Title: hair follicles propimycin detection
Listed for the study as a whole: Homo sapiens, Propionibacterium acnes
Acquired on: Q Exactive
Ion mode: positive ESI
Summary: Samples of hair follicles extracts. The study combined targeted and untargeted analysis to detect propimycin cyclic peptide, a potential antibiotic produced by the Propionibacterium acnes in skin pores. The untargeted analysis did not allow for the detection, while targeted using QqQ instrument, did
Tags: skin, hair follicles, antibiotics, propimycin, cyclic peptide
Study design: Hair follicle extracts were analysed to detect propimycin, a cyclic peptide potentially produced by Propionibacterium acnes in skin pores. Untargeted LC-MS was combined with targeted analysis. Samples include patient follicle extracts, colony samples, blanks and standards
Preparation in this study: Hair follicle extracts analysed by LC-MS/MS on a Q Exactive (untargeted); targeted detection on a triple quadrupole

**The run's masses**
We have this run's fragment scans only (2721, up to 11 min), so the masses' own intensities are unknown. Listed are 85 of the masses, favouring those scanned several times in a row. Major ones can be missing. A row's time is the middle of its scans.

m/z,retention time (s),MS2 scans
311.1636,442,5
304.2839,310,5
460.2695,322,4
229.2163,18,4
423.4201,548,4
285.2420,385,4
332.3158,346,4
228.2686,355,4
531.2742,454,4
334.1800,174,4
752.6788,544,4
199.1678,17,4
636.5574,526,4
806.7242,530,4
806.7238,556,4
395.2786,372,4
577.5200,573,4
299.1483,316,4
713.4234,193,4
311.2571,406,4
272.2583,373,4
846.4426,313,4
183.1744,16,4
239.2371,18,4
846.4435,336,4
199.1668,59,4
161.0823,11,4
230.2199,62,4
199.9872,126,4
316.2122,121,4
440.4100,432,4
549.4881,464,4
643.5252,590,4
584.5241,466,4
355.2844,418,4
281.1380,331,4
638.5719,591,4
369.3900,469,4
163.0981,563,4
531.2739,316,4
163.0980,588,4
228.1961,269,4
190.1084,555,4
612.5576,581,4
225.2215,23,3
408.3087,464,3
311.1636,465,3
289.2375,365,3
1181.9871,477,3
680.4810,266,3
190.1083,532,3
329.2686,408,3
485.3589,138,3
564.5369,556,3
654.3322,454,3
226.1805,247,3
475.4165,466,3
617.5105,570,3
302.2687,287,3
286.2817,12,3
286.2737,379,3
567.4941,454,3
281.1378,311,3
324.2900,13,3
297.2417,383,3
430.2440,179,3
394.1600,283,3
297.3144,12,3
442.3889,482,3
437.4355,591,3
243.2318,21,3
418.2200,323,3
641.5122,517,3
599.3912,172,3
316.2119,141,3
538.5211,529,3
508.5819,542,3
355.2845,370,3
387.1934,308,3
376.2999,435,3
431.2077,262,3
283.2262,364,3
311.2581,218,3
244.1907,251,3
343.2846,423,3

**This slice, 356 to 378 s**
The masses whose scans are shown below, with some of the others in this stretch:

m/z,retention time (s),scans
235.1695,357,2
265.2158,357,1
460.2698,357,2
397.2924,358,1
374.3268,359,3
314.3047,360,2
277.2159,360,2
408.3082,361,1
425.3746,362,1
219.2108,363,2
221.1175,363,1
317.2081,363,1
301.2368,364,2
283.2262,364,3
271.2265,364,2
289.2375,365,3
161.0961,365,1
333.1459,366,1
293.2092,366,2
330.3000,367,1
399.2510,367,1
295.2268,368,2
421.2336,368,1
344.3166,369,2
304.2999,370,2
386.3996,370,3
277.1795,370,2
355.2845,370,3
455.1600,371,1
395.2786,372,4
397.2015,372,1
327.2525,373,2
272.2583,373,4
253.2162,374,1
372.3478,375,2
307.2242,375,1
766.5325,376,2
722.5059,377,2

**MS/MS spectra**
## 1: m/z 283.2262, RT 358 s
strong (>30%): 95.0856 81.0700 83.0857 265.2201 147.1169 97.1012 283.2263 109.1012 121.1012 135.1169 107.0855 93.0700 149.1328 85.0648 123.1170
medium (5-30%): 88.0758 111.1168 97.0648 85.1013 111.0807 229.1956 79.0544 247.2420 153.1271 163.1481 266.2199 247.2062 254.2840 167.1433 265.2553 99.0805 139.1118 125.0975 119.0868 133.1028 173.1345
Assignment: Composition C17H31O3+; not identified further. Confidence 0.99.
Fragment ions:
m/z 79.0544 C6H7+
m/z 81.0700 C6H9+
m/z 83.0857 C6H11+
m/z 85.0648 C5H9O+
m/z 85.1013 C6H13+
m/z 93.0700 C7H9+
m/z 95.0856 C7H11+
m/z 97.0648 C6H9O+
m/z 97.1012 C7H13+
m/z 99.0805 C6H11O+
m/z 107.0855 C8H11+
m/z 109.1012 C8H13+
m/z 111.0807 C7H11O+
m/z 111.1168 C8H15+
m/z 139.1118 C9H15O+
m/z 147.1169 C11H15+
m/z 153.1271 C10H17O+
m/z 163.1481 C12H19+
m/z 167.1433 C11H19O+
m/z 229.1956 C17H25+
m/z 247.2062 C17H27O+
m/z 283.2263 C17H31O3+ precursor

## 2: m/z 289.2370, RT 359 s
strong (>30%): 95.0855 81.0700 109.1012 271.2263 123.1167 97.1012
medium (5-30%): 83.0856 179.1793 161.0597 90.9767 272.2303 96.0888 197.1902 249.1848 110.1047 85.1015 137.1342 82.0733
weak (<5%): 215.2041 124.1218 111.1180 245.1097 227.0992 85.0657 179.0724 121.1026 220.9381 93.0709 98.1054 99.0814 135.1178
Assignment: Probably MG 13:0, C16H32O4, as [M+H]+. Confidence 0.70.
Fragment ions:
m/z 81.0700 C6H9+
m/z 83.0856 C6H11+
m/z 85.0657 C5H9O+
m/z 85.1015 C6H13+
m/z 95.0855 C7H11+
m/z 97.1012 C7H13+
m/z 109.1012 C8H13+
m/z 179.1793 C13H23+
m/z 197.1902 C13H25O+
m/z 271.2263 C16H31O3+

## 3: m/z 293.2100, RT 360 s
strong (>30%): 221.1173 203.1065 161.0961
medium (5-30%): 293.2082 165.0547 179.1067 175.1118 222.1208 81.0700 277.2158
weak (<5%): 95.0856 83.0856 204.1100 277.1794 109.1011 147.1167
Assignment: Best ion formula, uncertain: C16H30NaO3+. Another ion of the same compound would help confirm this. Some main peaks are unassigned, so the spectrum may be mixed.

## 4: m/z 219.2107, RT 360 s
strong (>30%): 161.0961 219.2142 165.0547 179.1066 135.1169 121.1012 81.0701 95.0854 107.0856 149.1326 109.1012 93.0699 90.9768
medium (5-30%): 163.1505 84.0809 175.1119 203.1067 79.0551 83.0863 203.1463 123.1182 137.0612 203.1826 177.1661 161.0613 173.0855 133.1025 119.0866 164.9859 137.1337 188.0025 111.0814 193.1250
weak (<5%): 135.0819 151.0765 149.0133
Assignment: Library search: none. No formula scored well. Low-mass fragments fit 109.1012 C8H13+, 107.0856 C8H11+, 95.0854 C7H11+, 93.0699 C7H9+, 83.0863 C6H11+, 81.0701 C6H9+, 79.0551 C6H7+.

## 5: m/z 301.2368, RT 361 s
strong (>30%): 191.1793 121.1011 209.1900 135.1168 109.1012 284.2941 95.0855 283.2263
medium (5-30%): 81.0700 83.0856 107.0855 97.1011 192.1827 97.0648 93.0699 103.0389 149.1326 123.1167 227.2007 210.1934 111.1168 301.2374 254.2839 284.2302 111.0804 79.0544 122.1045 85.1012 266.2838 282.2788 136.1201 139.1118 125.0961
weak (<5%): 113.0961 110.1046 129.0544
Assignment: A weak lead: MG 14:1, C17H32O4, [M+H]+. Confidence 0.57.
Fragment ions:
m/z 79.0544 C6H7+
m/z 81.0700 C6H9+
m/z 83.0856 C6H11+
m/z 85.1012 C6H13+
m/z 93.0699 C7H9+
m/z 95.0855 C7H11+
m/z 97.0648 C6H9O+
m/z 97.1011 C7H13+
m/z 103.0389 C4H7O3+
m/z 107.0855 C8H11+
m/z 109.1012 C8H13+
m/z 111.0804 C7H11O+
m/z 111.1168 C8H15+
m/z 113.0961 C7H13O+
m/z 125.0961 C8H13O+
m/z 129.0544 C6H9O3+
m/z 139.1118 C9H15O+
m/z 191.1793 C14H23+
m/z 209.1900 C14H25O+
m/z 227.2007 C14H27O2+
m/z 283.2263 C17H31O3+
m/z 301.2374 C17H33O4+ precursor

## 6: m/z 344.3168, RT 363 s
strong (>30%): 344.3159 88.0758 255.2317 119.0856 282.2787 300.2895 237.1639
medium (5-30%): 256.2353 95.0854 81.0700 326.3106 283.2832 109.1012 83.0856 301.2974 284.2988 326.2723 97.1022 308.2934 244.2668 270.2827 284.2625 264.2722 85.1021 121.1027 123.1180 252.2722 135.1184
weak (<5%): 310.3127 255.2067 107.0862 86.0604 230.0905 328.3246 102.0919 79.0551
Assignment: Best ion formula, uncertain: C20H42NO3+. Confidence 0.69.
Fragment ions:
m/z 81.0700 C6H9+
m/z 83.0856 C6H11+
m/z 85.1021 C6H13+
m/z 88.0758 C4H10NO+
m/z 95.0854 C7H11+
m/z 97.1022 C7H13+
m/z 109.1012 C8H13+
m/z 119.0856 C9H11+
m/z 255.2317 C16H31O2+
m/z 282.2787 C18H36NO+
m/z 300.2895 C18H38NO2+
m/z 308.2934 C20H38NO+
m/z 344.3159 C20H42NO3+ precursor

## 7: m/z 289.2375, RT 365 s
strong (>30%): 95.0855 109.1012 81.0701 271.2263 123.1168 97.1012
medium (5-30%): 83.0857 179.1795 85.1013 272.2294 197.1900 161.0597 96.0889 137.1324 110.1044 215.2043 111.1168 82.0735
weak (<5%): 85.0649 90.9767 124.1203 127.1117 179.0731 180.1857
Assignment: Probably MG 13:0, C16H32O4, as [M+H]+. Confidence 0.71.
Fragment ions:
m/z 81.0701 C6H9+
m/z 83.0857 C6H11+
m/z 85.0649 C5H9O+
m/z 85.1013 C6H13+
m/z 95.0855 C7H11+
m/z 97.1012 C7H13+
m/z 109.1012 C8H13+
m/z 111.1168 C8H15+
m/z 137.1324 C10H17+
m/z 179.1795 C13H23+
m/z 197.1900 C13H25O+
m/z 271.2263 C16H31O3+

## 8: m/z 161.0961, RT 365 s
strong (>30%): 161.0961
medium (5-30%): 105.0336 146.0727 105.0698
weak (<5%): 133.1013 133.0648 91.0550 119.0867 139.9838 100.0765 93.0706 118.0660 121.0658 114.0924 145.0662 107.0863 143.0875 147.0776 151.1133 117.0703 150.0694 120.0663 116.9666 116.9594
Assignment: Composition C11H13O+; not identified further. Confidence 1.00.
Fragment ions:
m/z 91.0550 C7H7+
m/z 93.0706 C7H9+
m/z 105.0336 C7H5O+
m/z 105.0698 C8H9+
m/z 107.0863 C8H11+
m/z 117.0703 C9H9+
m/z 121.0658 C8H9O+
m/z 133.0648 C9H9O+
m/z 133.1013 C10H13+
m/z 146.0727 C10H10O+•
m/z 161.0961 C11H13O+ precursor

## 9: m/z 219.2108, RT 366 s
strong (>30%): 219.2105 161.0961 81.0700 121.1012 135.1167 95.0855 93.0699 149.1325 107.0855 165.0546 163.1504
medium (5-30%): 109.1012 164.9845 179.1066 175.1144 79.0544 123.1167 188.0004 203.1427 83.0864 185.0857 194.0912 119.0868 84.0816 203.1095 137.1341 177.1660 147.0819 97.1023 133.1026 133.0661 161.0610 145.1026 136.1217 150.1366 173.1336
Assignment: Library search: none. No formula scored well. Low-mass fragments fit 109.1012 C8H13+, 107.0855 C8H11+, 95.0855 C7H11+, 93.0699 C7H9+, 83.0864 C6H11+, 81.0700 C6H9+, 79.0544 C6H7+.

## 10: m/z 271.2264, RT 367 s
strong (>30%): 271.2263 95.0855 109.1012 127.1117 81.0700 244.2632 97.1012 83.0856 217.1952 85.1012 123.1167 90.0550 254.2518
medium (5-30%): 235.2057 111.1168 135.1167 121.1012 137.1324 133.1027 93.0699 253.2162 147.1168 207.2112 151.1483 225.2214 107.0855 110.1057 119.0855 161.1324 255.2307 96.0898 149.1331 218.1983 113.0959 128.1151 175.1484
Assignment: Composition C16H31O3+; not identified further. Confidence 1.00.
Fragment ions:
m/z 81.0700 C6H9+
m/z 83.0856 C6H11+
m/z 85.1012 C6H13+
m/z 93.0699 C7H9+
m/z 95.0855 C7H11+
m/z 97.1012 C7H13+
m/z 107.0855 C8H11+
m/z 109.1012 C8H13+
m/z 111.1168 C8H15+
m/z 113.0959 C7H13O+
m/z 119.0855 C9H11+
m/z 127.1117 C8H15O+
m/z 137.1324 C10H17+
m/z 147.1168 C11H15+
m/z 151.1483 C11H19+
m/z 175.1484 C13H19+
m/z 207.2112 C15H27+
m/z 217.1952 C16H25+
m/z 225.2214 C15H29O+
m/z 235.2057 C16H27O+
m/z 253.2162 C16H29O2+
m/z 271.2263 C16H31O3+ precursor

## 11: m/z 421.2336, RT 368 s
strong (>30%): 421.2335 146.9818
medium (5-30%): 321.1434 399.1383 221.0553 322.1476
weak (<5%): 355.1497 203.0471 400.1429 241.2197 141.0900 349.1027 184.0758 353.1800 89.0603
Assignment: [M+Na]+ of C18H39O7P: Tri(butoxyethyl)phosphate, CCCCOCCOP(=O)(OCCOCCCC)OCCOCCCC, or an isomer much like it. Confidence 0.98. Class: Organic phosphoric acids and derivatives.
Ranked candidates for C18H39O7P [M+Na]+:
Tri(butoxyethyl)phosphate, CCCCOCCOP(=O)(OCCOCCCC)OCCOCCCC: 0.47
other: 0.53
Fragment ions:
m/z 89.0603 C4H9O2+
m/z 146.9818 C2H5NaO4P+
m/z 221.0553 C6H15NaO5P+
m/z 321.1434 C12H27NaO6P+
m/z 421.2335 C18H39NaO7P+ precursor

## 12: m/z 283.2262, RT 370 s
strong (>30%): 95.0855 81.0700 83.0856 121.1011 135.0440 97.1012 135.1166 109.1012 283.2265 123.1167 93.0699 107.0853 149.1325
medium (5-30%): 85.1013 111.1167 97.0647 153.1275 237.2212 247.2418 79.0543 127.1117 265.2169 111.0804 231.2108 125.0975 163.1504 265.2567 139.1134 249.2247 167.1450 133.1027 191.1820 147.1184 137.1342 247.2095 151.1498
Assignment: Appears at about the same time as scan 5, and the two masses fit one molecule, C17H32O4, as [M+H]+ there and [M+H-H2O]+ here. The ion is then C17H31O3+.
Fragment ions:
m/z 79.0543 C6H7+
m/z 81.0700 C6H9+
m/z 83.0856 C6H11+
m/z 85.1013 C6H13+
m/z 93.0699 C7H9+
m/z 95.0855 C7H11+
m/z 97.0647 C6H9O+
m/z 97.1012 C7H13+
m/z 107.0853 C8H11+
m/z 109.1012 C8H13+
m/z 111.0804 C7H11O+
m/z 111.1167 C8H15+
m/z 127.1117 C8H15O+
m/z 153.1275 C10H17O+
m/z 237.2212 C16H29O+
m/z 265.2169 C17H29O2+
m/z 283.2265 C17H31O3+ precursor

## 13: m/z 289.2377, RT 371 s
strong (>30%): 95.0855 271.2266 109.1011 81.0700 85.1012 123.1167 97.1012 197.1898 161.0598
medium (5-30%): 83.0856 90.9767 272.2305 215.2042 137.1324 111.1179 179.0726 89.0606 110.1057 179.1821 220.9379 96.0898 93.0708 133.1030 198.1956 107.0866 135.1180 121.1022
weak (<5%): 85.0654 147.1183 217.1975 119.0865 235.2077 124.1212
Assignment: Probably MG 13:0, C16H32O4, as [M+H]+. Confidence 0.71.
Fragment ions:
m/z 81.0700 C6H9+
m/z 83.0856 C6H11+
m/z 85.1012 C6H13+
m/z 93.0708 C7H9+
m/z 95.0855 C7H11+
m/z 97.1012 C7H13+
m/z 109.1011 C8H13+
m/z 137.1324 C10H17+
m/z 197.1898 C13H25O+
m/z 271.2266 C16H31O3+

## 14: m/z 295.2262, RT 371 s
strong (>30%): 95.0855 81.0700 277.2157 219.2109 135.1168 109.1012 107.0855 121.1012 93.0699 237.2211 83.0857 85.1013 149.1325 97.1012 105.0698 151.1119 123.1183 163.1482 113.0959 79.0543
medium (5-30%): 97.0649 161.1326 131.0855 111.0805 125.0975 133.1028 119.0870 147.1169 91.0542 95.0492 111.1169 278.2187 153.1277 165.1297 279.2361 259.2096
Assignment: C18H31O3+; most likely C18H30O3 as [M+H]+. No structure assigned. Confidence 0.82.
Fragment ions:
m/z 79.0543 C6H7+
m/z 81.0700 C6H9+
m/z 83.0857 C6H11+
m/z 85.1013 C6H13+
m/z 91.0542 C7H7+
m/z 93.0699 C7H9+
m/z 95.0492 C6H7O+
m/z 95.0855 C7H11+
m/z 97.0649 C6H9O+
m/z 97.1012 C7H13+
m/z 105.0698 C8H9+
m/z 107.0855 C8H11+
m/z 109.1012 C8H13+
m/z 111.0805 C7H11O+
m/z 111.1169 C8H15+
m/z 113.0959 C7H13O+
m/z 131.0855 C10H11+
m/z 147.1169 C11H15+
m/z 151.1119 C10H15O+
m/z 153.1277 C10H17O+
m/z 161.1326 C12H17+
m/z 163.1482 C12H19+
m/z 219.2109 C16H27+
m/z 237.2211 C16H29O+
m/z 277.2157 C18H29O2+

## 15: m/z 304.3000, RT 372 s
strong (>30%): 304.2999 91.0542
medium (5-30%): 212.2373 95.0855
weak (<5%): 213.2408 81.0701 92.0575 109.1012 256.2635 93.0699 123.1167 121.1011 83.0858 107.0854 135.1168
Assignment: [M]+ of C21H38N: Benzododecinium, CCCCCCCCCCCC[N+](C)(C)Cc1ccccc1, or an isomer much like it. Confidence 0.93. Class: Benzene and substituted derivatives.
Fragment ions:
m/z 81.0701 C6H9+
m/z 91.0542 C7H7+
m/z 93.0699 C7H9+
m/z 95.0855 C7H11+
m/z 109.1012 C8H13+
m/z 212.2373 C14H30N+
m/z 304.2999 C21H38N+ precursor

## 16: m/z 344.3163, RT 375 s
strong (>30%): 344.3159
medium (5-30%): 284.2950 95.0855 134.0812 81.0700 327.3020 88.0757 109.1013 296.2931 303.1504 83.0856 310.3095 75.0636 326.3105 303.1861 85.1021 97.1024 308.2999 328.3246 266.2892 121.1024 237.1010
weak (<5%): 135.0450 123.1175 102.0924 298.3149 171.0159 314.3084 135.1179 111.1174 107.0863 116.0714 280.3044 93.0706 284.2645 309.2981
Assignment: Composition C20H42NO3+; not identified further. Confidence 0.99.
Fragment ions:
m/z 81.0700 C6H9+
m/z 83.0856 C6H11+
m/z 85.1021 C6H13+
m/z 88.0757 C4H10NO+
m/z 93.0706 C7H9+
m/z 95.0855 C7H11+
m/z 102.0924 C5H12NO+
m/z 107.0863 C8H11+
m/z 109.1013 C8H13+
m/z 111.1174 C8H15+
m/z 116.0714 C5H10NO2+
m/z 134.0812 C5H12NO3+
m/z 284.2950 C18H38NO+
m/z 344.3159 C20H42NO3+ precursor

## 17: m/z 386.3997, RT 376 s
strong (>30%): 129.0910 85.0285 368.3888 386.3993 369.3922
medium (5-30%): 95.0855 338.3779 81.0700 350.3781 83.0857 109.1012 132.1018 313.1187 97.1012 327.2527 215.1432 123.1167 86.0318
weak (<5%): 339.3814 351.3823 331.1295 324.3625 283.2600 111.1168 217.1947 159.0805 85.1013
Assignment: C24H52NO2+; most likely C24H51NO2 as [M+H]+. No structure assigned. Confidence 0.91.
Fragment ions:
m/z 81.0700 C6H9+
m/z 83.0857 C6H11+
m/z 95.0855 C7H11+
m/z 97.1012 C7H13+
m/z 109.1012 C8H13+
m/z 129.0910 C7H13O2+
m/z 132.1018 C6H14NO2+
m/z 338.3779 C23H48N+
m/z 350.3781 C24H48N+
m/z 368.3888 C24H50NO+
m/z 386.3993 C24H52NO2+ precursor

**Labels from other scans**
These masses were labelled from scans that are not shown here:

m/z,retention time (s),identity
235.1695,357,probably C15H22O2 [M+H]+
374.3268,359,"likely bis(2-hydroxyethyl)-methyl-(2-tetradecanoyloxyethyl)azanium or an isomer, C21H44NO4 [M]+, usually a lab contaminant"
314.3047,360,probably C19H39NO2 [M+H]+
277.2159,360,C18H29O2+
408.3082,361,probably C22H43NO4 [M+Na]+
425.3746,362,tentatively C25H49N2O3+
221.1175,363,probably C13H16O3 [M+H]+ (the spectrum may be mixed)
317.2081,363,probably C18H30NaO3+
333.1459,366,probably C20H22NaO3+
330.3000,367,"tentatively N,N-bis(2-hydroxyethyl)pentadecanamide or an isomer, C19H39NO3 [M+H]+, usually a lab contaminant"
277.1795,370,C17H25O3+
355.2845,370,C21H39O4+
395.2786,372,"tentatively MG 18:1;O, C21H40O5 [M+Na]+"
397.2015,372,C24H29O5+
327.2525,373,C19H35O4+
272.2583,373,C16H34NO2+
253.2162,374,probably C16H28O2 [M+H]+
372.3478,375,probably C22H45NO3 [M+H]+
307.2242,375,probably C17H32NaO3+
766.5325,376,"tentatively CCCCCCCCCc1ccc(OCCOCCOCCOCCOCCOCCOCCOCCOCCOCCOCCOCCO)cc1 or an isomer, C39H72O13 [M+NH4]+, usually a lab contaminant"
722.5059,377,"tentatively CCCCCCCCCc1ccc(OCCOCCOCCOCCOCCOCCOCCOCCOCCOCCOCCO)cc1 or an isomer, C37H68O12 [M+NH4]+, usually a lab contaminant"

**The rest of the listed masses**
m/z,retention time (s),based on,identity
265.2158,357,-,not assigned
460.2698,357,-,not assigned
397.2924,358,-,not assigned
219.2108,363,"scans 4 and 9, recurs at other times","not assigned (perhaps background, or a peak's tail)"
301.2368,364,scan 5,"tentatively MG 14:1, C17H32O4 [M+H]+"
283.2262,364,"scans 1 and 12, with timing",probably [M+H-H2O]+ of the molecule that gives 301.2368 (tentatively MG 14:1)
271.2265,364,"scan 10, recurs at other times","C16H31O3+ (perhaps background, or a peak's tail)"
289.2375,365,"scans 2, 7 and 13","likely MG 13:0, C16H32O4 [M+H]+"
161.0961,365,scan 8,C11H13O+
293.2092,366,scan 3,tentatively C16H30NaO3+ (the spectrum may be mixed)
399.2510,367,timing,"probably [M+H]+ of the molecule that gives 421.2336 (Tri(butoxyethyl)phosphate or an isomer), usually a lab contaminant"
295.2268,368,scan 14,probably C18H30O3 [M+H]+
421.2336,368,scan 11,"Tri(butoxyethyl)phosphate or an isomer, C18H39O7P [M+Na]+, usually a lab contaminant"
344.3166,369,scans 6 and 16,tentatively C20H42NO3+
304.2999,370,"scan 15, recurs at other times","Benzododecinium or an isomer, C21H38N [M]+, usually a lab contaminant (perhaps background, or a peak's tail)"
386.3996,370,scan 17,probably C24H51NO2 [M+H]+
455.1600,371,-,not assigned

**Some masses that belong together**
- At 364 s, 2 masses probably come from one molecule, tentatively MG 14:1 (C17H32O4): 301.2368 [M+H]+ and 283.2262 [M+H-H2O]+.
- At 368 s, 2 masses probably come from one molecule, Tri(butoxyethyl)phosphate or an isomer (C18H39O7P), usually a lab contaminant: 421.2336 [M+Na]+ and 399.2510 [M+H]+.